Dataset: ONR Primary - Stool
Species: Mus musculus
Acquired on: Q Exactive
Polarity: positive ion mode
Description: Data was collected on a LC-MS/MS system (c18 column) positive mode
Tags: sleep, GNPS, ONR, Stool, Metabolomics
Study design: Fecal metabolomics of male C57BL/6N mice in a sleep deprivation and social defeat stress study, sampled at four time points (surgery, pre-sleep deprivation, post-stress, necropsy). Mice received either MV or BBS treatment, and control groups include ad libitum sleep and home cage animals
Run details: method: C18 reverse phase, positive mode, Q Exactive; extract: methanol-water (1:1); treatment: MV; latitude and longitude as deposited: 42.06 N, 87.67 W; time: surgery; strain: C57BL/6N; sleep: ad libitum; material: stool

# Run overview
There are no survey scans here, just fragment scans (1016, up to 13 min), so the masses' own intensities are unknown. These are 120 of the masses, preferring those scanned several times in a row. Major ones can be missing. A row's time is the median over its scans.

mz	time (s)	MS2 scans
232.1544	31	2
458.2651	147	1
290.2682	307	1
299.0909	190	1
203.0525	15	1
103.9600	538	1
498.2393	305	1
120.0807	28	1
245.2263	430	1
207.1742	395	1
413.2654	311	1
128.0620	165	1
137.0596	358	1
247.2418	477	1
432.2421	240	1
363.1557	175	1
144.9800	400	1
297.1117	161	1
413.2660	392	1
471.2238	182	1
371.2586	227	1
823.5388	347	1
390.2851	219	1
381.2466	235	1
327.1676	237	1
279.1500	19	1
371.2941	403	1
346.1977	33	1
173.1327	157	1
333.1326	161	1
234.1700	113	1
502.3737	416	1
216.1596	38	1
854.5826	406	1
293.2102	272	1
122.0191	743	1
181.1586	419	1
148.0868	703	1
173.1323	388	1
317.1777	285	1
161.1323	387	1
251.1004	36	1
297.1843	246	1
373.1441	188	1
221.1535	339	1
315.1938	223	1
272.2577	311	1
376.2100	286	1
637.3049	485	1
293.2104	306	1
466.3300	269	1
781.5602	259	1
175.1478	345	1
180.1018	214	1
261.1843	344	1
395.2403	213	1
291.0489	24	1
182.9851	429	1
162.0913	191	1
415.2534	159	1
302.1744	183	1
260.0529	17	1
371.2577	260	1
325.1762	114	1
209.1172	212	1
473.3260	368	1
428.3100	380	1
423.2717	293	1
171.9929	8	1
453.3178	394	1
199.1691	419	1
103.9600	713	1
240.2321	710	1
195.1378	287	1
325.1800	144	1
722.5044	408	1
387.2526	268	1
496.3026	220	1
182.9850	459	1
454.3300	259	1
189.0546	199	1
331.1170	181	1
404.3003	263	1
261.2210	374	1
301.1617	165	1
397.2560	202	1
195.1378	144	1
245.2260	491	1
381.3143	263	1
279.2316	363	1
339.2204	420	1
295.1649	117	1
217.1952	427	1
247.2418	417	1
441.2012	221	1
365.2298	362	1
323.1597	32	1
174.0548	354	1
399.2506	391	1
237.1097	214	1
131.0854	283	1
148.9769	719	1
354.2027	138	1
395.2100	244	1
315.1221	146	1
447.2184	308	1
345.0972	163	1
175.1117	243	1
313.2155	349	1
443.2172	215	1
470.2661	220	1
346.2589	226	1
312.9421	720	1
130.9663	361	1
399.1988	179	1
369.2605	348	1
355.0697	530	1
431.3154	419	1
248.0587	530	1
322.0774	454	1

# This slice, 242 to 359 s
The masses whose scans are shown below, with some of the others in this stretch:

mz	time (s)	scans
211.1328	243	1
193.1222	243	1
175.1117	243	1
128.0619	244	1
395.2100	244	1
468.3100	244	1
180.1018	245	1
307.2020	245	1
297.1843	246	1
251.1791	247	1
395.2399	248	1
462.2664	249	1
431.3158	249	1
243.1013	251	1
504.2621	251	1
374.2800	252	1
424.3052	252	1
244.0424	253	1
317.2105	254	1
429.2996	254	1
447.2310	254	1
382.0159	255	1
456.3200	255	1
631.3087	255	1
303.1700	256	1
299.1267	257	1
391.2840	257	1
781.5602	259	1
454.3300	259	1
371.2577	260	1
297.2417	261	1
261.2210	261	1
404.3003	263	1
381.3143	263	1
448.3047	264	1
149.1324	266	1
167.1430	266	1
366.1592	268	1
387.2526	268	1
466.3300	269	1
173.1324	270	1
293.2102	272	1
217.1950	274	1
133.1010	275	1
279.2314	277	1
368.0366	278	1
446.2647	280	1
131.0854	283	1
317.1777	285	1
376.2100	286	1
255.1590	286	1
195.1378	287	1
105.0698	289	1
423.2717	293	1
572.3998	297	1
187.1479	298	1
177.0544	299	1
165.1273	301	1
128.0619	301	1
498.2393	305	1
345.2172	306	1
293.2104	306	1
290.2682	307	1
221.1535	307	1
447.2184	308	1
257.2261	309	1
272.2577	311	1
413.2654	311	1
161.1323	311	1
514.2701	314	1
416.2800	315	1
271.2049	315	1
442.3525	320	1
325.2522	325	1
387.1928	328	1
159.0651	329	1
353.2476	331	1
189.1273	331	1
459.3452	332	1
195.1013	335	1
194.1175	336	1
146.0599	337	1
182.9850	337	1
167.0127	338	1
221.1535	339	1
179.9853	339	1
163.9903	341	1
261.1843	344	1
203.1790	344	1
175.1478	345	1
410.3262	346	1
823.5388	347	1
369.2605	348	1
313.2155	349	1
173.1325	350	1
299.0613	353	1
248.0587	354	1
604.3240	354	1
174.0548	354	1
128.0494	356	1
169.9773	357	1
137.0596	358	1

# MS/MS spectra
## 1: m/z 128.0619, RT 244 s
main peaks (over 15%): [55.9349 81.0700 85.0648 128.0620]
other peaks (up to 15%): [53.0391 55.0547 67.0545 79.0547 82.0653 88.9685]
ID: Likely inorganic or metal-containing ion. A better scan would help confirm this. Confidence 0.78.

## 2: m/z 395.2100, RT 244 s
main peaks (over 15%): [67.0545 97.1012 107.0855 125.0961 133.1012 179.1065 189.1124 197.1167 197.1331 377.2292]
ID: Fragments with one fitting formula: 133.1012 C10H13+, 125.0961 C8H13O+, 107.0855 C8H11+, 97.1012 C7H13+, 67.0545 C5H7+.

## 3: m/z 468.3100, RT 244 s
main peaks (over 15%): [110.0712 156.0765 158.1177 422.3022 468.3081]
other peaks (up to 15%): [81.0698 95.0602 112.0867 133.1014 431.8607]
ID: Ion formula probably C29H42NO4+. A better scan would help confirm this.

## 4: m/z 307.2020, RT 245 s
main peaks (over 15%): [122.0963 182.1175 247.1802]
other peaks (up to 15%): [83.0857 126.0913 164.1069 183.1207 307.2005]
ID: Ion formula probably C17H27N2O3+. Confidence 0.51.
Assigned peaks:
- m/z 307.2005 C17H27N2O3+ (precursor)
- m/z 247.1802 C15H23N2O+ (C2H4O2 lost)
- m/z 182.1175 C10H16NO2+
- m/z 164.1069 C10H14NO+
- m/z 126.0913 C7H12NO+
- m/z 122.0963 C8H12N+
- m/z 83.0857 C6H11+

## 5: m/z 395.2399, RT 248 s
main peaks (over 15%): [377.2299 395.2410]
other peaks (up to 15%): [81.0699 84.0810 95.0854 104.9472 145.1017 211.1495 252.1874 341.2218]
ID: Losses from the precursor: H2O to 377.2299. Fragments with one fitting formula: 145.1017 C11H13+, 95.0854 C7H11+, 84.0810 C5H10N+, 81.0699 C6H9+. Possible markers: 84.0810 (lysine or pipecolate immonium).

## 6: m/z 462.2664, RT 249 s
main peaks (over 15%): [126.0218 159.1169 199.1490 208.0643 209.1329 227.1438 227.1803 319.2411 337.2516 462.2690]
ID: Ion formula probably C26H40NO4S+. Confidence 0.64.
Assigned peaks:
- m/z 462.2690 C26H40NO4S+ (precursor)
- m/z 337.2516 C24H33O+
- m/z 319.2411 C24H31+
- m/z 227.1803 C17H23+
- m/z 227.1438 C16H19O+
- m/z 209.1329 C16H17+
- m/z 208.0643 C7H14NO4S+
- m/z 199.1490 C15H19+
- m/z 159.1169 C12H15+
- m/z 126.0218 C2H8NO3S+

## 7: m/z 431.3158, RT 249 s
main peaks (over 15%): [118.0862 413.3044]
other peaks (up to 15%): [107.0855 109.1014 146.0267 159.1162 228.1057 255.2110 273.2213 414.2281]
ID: Ion formula probably C27H43O4+. Much of the strong signal is not assigned to this ion.

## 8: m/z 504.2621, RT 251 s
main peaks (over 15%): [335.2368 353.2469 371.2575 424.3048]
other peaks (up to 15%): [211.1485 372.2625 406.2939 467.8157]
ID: Ion formula probably C24H42NO8S+. Much of the strong signal is not assigned to this ion.

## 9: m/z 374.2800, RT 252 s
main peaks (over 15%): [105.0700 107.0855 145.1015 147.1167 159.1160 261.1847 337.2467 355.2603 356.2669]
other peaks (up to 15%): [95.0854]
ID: Fragments with one fitting formula: 147.1167 C11H15+, 145.1015 C11H13+, 107.0855 C8H11+, 105.0700 C8H9+, 95.0854 C7H11+.

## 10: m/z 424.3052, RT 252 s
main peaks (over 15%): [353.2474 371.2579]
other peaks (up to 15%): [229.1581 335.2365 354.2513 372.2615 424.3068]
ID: [M+NH4]+ of C24H38O5; probably 3-Dehydrocholic acid, CC(CCC(=O)O)C1CCC2C3C(O)CC4CC(=O)CCC4(C)C3CC(O)C12C or a near isomer. Confidence 0.88. Likely class: Steroids and steroid derivatives.
Ranked candidates for C24H38O5 [M+NH4]+:
- 3-Dehydrocholic acid, CC(CCC(=O)O)C1CCC2C3C(O)CC4CC(=O)CCC4(C)C3CC(O)C12C 39%
- something else 61%
Assigned peaks:
- m/z 424.3068 C24H42NO5+ (precursor)
- m/z 371.2579 C24H35O3+ (2 H2O + NH3 lost)
- m/z 353.2474 C24H33O2+
- m/z 335.2365 C24H31O+

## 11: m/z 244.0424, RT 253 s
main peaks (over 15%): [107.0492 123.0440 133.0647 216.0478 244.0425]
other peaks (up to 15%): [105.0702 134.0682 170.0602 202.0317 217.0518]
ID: Ion formula probably C13H10NO2S+. Confidence 0.78.
Assigned peaks:
- m/z 244.0425 C13H10NO2S+ (precursor)
- m/z 216.0478 C12H10NOS+ (CO lost)
- m/z 202.0317 C11H8NOS+ (C2H2O lost)
- m/z 123.0440 C7H7O2+
- m/z 107.0492 C7H7O+

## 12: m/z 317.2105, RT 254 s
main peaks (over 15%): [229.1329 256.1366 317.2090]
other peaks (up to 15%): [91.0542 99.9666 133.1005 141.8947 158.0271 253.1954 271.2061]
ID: Losses from the precursor: CH2O2 to 271.2061, CH2O2 + H2O to 253.1954. Fragments with one fitting formula: 133.1005 C10H13+, 91.0542 C7H7+. Possible markers: 91.0542 (benzyl or tropylium).

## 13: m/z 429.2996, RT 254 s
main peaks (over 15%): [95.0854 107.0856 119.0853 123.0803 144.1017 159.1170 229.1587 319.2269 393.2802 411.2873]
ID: Ion formula C27H41O4+; adduct and structure open. Confidence 0.99.
Ranked candidates for C27H40O4 [M+H]+:
- C=C1CCC(O)CC1=CC=C1CCCC2(C)C1CCC2C(C)CC1CC(C)(O)C(=O)O1 7%
- C=C1CC(O)C(O)CC1=CC=C1CCCC2(C)C1CCC2C(C)CC1CC(C)C(=O)O1 4%
- something else 89%
Assigned peaks:
- m/z 393.2802 C27H37O2+ (2 H2O lost)
- m/z 319.2269 C20H31O3+
- m/z 229.1587 C16H21O+
- m/z 159.1170 C12H15+
- m/z 123.0803 C8H11O+
- m/z 119.0853 C9H11+
- m/z 107.0856 C8H11+
- m/z 95.0854 C7H11+

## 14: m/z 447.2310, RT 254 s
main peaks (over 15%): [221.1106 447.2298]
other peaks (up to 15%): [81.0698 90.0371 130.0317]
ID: Candidate ion formulas, none certain: C24H35N2O4S+, score 0.67. The first would be C24H34N2O4S as [M+H]+. Under C24H35N2O4S+: fragments: 221.1106 C12H17N2S+, 130.0317 C5H8NOS+, 90.0371 C3H8NS+.

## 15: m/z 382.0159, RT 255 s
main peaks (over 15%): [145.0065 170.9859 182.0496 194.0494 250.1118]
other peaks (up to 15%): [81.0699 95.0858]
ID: [M+H]+ of C14H11N3O6S2, probably 5'-Carboxy meloxicam, CN1C(C(=O)Nc2ncc(C(=O)O)s2)=C(O)c2ccccc2S1(=O)=O. Confidence 0.80. Likely class: Benzothiazines.
Ranked candidates for C14H11N3O6S2 [M+H]+:
- 5'-Carboxy meloxicam, CN1C(C(=O)Nc2ncc(C(=O)O)s2)=C(O)c2ccccc2S1(=O)=O 80%
- something else 20%
Assigned peaks:
- m/z 170.9859 C5H3N2O3S+ (piece *C(=O)Nc1ncc(C(=O)O)s1)
- m/z 145.0065 C4H5N2O2S+ (piece *Nc1ncc(C(=O)O)s1)

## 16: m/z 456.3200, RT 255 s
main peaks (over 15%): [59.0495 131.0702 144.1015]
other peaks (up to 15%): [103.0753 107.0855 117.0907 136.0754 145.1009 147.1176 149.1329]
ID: Fragments with one fitting formula: 131.0702 C6H11O3+, 107.0855 C8H11+, 103.0753 C5H11O2+, 59.0495 C3H7O+.

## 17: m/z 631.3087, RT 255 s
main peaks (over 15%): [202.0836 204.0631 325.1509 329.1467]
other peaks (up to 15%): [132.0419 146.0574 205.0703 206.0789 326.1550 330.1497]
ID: Ion formula probably C33H44N4NaO7+. Confidence 0.51.
Ranked candidates for C33H44N4O7 [M+Na]+:
- CCC1=C(C)C(Cc2[nH]c(Cc3[nH]c(CC4NC(=O)C(C)=C4CCO)c(C)c3CCC(=O)O)c(CCC(=O)O)c2C)NC1=O 25%
- something else 75%
Assigned peaks:
- m/z 204.0631 C9H11NNaO3+
- m/z 202.0836 C10H13NNaO2+
- m/z 132.0419 C6H7NNaO+

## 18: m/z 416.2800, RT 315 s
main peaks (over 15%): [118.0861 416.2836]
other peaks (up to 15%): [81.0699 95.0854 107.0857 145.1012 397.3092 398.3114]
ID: Fragments with one fitting formula: 118.0861 C5H12NO2+, 95.0854 C7H11+. Candidate ion formulas, none certain: C25H38NO4+, score 0.47.

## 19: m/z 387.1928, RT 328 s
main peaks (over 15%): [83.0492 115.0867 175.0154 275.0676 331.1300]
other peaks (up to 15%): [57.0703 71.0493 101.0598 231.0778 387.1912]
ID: Ion formula probably C21H27N2O5+. Confidence 0.75.
Assigned peaks:
- m/z 387.1912 C21H27N2O5+ (precursor)
- m/z 331.1300 C17H19N2O5+ (C4H8 lost)
- m/z 115.0867 C5H11N2O+
- m/z 101.0598 C5H9O2+
- m/z 83.0492 C5H7O+
- m/z 71.0493 C4H7O+
- m/z 57.0703 C4H9+

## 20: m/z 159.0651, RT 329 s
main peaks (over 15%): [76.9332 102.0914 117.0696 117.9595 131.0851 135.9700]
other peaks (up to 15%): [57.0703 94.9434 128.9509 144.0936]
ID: Likely inorganic or metal-containing ion. A better scan would help confirm this. Confidence 0.78.

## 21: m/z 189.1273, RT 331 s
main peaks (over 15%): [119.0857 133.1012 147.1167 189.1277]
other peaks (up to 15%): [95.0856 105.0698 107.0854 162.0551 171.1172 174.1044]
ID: Ion formula C13H17O+; adduct and structure open. A better scan would help confirm this. Confidence 0.97.
Assigned peaks:
- m/z 189.1277 C13H17O+ (precursor)
- m/z 174.1044 C12H14O+•
- m/z 171.1172 C13H15+ (H2O lost)
- m/z 147.1167 C11H15+ (C2H2O lost)
- m/z 133.1012 C10H13+ (C3H4O lost)
- m/z 119.0857 C9H11+ (C4H6O lost)
- m/z 107.0854 C8H11+ (C5H6O lost)
- m/z 105.0698 C8H9+ (C5H8O lost)
- m/z 95.0856 C7H11+ (C6H6O lost)

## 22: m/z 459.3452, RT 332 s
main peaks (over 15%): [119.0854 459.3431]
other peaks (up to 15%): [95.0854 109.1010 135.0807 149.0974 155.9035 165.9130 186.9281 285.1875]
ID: Ion formula probably C29H47O4+. A better scan would help confirm this. Confidence 0.84.
Assigned peaks:
- m/z 459.3431 C29H47O4+ (precursor)
- m/z 135.0807 C9H11O+
- m/z 119.0854 C9H11+
- m/z 109.1010 C8H13+
- m/z 95.0854 C7H11+

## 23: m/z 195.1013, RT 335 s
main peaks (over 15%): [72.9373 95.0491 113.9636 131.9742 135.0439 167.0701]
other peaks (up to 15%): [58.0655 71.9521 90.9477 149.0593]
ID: Likely formula C11H14O3 ([M+H]+, ion C11H15O3+). Much of the strong signal is not assigned to this ion.

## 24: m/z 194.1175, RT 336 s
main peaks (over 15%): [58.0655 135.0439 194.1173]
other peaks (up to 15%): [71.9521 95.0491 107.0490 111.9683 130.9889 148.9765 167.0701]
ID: Likely formula C11H16NO2 ([M]+, ion C11H16NO2+). Confidence 0.79.
Ranked candidates for C11H16NO2 [M]+:
- (4-carboxyphenyl)methyl-trimethylazanium, C[N+](C)(C)Cc1ccc(C(=O)O)cc1 48%
- (3-carboxyphenyl)methyl-trimethylazanium, C[N+](C)(C)Cc1cccc(C(=O)O)c1 3%
- something else 49%
Assigned peaks:
- m/z 194.1173 C11H16NO2+ (precursor)
- m/z 135.0439 C8H7O2+ (C3H9N lost)
- m/z 95.0491 C6H7O+ (C5H9NO lost)
- m/z 58.0655 C3H8N+

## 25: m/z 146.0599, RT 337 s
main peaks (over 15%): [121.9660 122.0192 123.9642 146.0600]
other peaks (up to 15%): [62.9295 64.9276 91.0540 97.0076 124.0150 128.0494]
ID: Ion formula C9H8NO+; adduct and structure open.

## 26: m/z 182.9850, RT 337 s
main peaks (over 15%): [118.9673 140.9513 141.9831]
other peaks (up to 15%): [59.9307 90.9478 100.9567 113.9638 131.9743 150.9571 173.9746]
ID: Likely inorganic or metal-containing ion. Confidence 0.80.

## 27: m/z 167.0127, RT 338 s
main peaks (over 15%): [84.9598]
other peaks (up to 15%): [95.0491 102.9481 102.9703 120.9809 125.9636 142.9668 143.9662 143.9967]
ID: Likely inorganic or metal-containing ion. Confidence 0.80.

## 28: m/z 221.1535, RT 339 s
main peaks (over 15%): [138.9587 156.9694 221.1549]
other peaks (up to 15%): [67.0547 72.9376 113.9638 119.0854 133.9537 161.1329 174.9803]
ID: Ion formula probably C14H21O2+. Much of the strong signal is not assigned to this ion.

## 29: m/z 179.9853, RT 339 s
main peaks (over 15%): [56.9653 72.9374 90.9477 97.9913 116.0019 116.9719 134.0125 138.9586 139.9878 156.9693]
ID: Likely inorganic or metal-containing ion. Confidence 0.80.

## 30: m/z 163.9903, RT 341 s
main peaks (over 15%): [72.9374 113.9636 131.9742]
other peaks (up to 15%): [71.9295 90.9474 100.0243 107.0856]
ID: Likely inorganic or metal-containing ion. Confidence 0.80.

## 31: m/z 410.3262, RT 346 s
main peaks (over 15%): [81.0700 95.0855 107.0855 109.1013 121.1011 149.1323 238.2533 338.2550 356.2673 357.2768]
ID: Ion formula C24H44NO4+; adduct and structure open. Confidence 0.99. Likely class: Steroids and steroid derivatives.
Assigned peaks:
- m/z 238.2533 C16H32N+
- m/z 149.1323 C11H17+
- m/z 121.1011 C9H13+
- m/z 109.1013 C8H13+
- m/z 107.0855 C8H11+
- m/z 95.0855 C7H11+
- m/z 81.0700 C6H9+

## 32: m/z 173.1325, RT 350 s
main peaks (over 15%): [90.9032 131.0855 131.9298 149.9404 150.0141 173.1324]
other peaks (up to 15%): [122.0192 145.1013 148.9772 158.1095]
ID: Ion formula probably C13H17+.

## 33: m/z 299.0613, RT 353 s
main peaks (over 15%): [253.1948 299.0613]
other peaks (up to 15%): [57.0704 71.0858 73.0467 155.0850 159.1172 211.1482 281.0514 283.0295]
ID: Likely metal adduct ion. A better scan would help confirm this. Confidence 0.73.

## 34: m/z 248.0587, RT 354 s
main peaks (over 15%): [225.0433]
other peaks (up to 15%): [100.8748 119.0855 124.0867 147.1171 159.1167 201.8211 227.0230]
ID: Likely siloxane background ion. Confidence 0.95.

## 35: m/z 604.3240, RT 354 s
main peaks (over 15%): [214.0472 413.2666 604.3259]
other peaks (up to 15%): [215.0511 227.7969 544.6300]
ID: Ion formula probably C34H47NNaO7+. Confidence 0.64.
Ranked candidates for C34H47NO7 [M+Na]+:
- CC(CCC(=O)O)C1CCC2C3C(O)CC4CC(OC(=O)CC5C(=O)Nc6ccccc65)CCC4(C)C3CC(O)C12C (in silico) 23%
- something else 77%
Assigned peaks:
- m/z 604.3259 C34H47NNaO7+ (precursor)
- m/z 413.2666 C24H38NaO4+
- m/z 214.0472 C10H9NNaO3+

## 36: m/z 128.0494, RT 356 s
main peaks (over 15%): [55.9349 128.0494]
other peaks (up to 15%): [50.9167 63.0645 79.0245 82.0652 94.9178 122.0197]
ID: Ion formula C9H6N+; adduct and structure open. This ion alone may not settle the call.

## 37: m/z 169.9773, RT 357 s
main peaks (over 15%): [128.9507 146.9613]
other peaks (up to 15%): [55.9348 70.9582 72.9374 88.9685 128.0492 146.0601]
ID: Likely inorganic or metal-containing ion. Confidence 0.80.

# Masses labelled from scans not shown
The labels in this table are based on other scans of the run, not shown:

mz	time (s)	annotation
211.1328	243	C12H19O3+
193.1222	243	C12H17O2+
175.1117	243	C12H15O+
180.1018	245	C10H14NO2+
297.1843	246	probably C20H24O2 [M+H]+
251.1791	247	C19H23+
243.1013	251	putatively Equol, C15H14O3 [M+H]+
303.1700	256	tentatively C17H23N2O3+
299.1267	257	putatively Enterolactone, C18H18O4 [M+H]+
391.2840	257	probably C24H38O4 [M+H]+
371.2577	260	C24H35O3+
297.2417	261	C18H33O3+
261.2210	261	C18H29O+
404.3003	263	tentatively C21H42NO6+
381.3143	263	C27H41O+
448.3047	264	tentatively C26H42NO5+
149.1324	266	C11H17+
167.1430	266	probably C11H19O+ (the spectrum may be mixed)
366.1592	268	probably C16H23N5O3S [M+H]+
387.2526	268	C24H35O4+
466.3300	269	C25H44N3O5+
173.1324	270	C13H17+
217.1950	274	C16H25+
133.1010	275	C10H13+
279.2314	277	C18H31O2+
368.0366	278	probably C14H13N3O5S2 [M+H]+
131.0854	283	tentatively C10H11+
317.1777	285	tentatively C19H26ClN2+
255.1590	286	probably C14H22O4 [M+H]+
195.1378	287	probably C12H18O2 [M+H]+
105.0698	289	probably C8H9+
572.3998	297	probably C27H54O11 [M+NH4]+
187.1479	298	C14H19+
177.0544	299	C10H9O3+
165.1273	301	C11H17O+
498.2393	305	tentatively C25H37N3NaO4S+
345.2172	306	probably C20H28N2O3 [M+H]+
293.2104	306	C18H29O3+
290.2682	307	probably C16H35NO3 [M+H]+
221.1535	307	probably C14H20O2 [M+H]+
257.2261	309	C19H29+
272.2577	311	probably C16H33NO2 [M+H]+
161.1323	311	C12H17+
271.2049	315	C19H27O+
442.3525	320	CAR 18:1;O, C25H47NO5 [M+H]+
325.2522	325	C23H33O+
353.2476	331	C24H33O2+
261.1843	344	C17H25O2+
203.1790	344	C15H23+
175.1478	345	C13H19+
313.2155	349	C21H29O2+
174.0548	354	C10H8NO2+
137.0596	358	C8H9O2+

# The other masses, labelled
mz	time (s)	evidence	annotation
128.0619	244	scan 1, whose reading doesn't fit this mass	unknown
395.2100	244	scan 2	unknown
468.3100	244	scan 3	tentatively C29H42NO4+
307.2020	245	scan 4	tentatively C17H27N2O3+
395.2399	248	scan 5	unknown
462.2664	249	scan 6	tentatively C26H40NO4S+
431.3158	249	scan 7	tentatively C27H43O4+ (the spectrum may be mixed)
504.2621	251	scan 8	tentatively C24H42NO8S+ (the spectrum may be mixed)
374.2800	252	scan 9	unknown
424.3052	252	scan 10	likely 3-Dehydrocholic acid or an isomer, C24H38O5 [M+NH4]+
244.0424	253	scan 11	tentatively C13H10NO2S+
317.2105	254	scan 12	unknown
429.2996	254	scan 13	C27H41O4+
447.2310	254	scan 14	unknown
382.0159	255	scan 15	likely 5'-Carboxy meloxicam, C14H11N3O6S2 [M+H]+
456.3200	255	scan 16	unknown
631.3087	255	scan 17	tentatively C33H44N4NaO7+
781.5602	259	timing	probably [2M+H]+ of the molecule that gives 391.2840 (C24H38O4)
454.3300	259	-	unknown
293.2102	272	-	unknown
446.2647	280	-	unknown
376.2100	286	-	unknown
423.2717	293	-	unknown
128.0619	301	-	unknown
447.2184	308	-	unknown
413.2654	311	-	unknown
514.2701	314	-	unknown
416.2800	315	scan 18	unknown
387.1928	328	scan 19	tentatively C21H27N2O5+
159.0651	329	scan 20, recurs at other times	probably an inorganic or metal-containing ion (perhaps background, or a peak's tail)
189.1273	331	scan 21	probably C13H17O+
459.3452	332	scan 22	tentatively C29H47O4+
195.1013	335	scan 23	probably C11H14O3 [M+H]+ (the spectrum may be mixed)
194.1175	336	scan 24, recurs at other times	probably C11H16NO2 [M]+ (perhaps background, or a peak's tail)
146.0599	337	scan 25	probably C9H8NO+
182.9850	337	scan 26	probably an inorganic or metal-containing ion
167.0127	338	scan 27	probably an inorganic or metal-containing ion
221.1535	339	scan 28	tentatively C14H21O2+ (the spectrum may be mixed)
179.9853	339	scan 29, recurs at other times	probably an inorganic or metal-containing ion (perhaps background, or a peak's tail)
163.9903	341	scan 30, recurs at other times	probably an inorganic or metal-containing ion (perhaps background, or a peak's tail)
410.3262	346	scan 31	C24H44NO4+
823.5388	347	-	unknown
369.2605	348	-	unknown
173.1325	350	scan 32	tentatively C13H17+
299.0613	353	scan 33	probably a metal adduct ion
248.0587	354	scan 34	probably a siloxane background ion
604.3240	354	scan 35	tentatively C34H47NNaO7+
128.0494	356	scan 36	probably C9H6N+
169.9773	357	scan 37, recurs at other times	probably an inorganic or metal-containing ion (perhaps background, or a peak's tail)

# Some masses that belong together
- At 257 s, 2 masses probably come from one molecule, C24H38O4: 391.2840 [M+H]+ and 781.5602 [2M+H]+.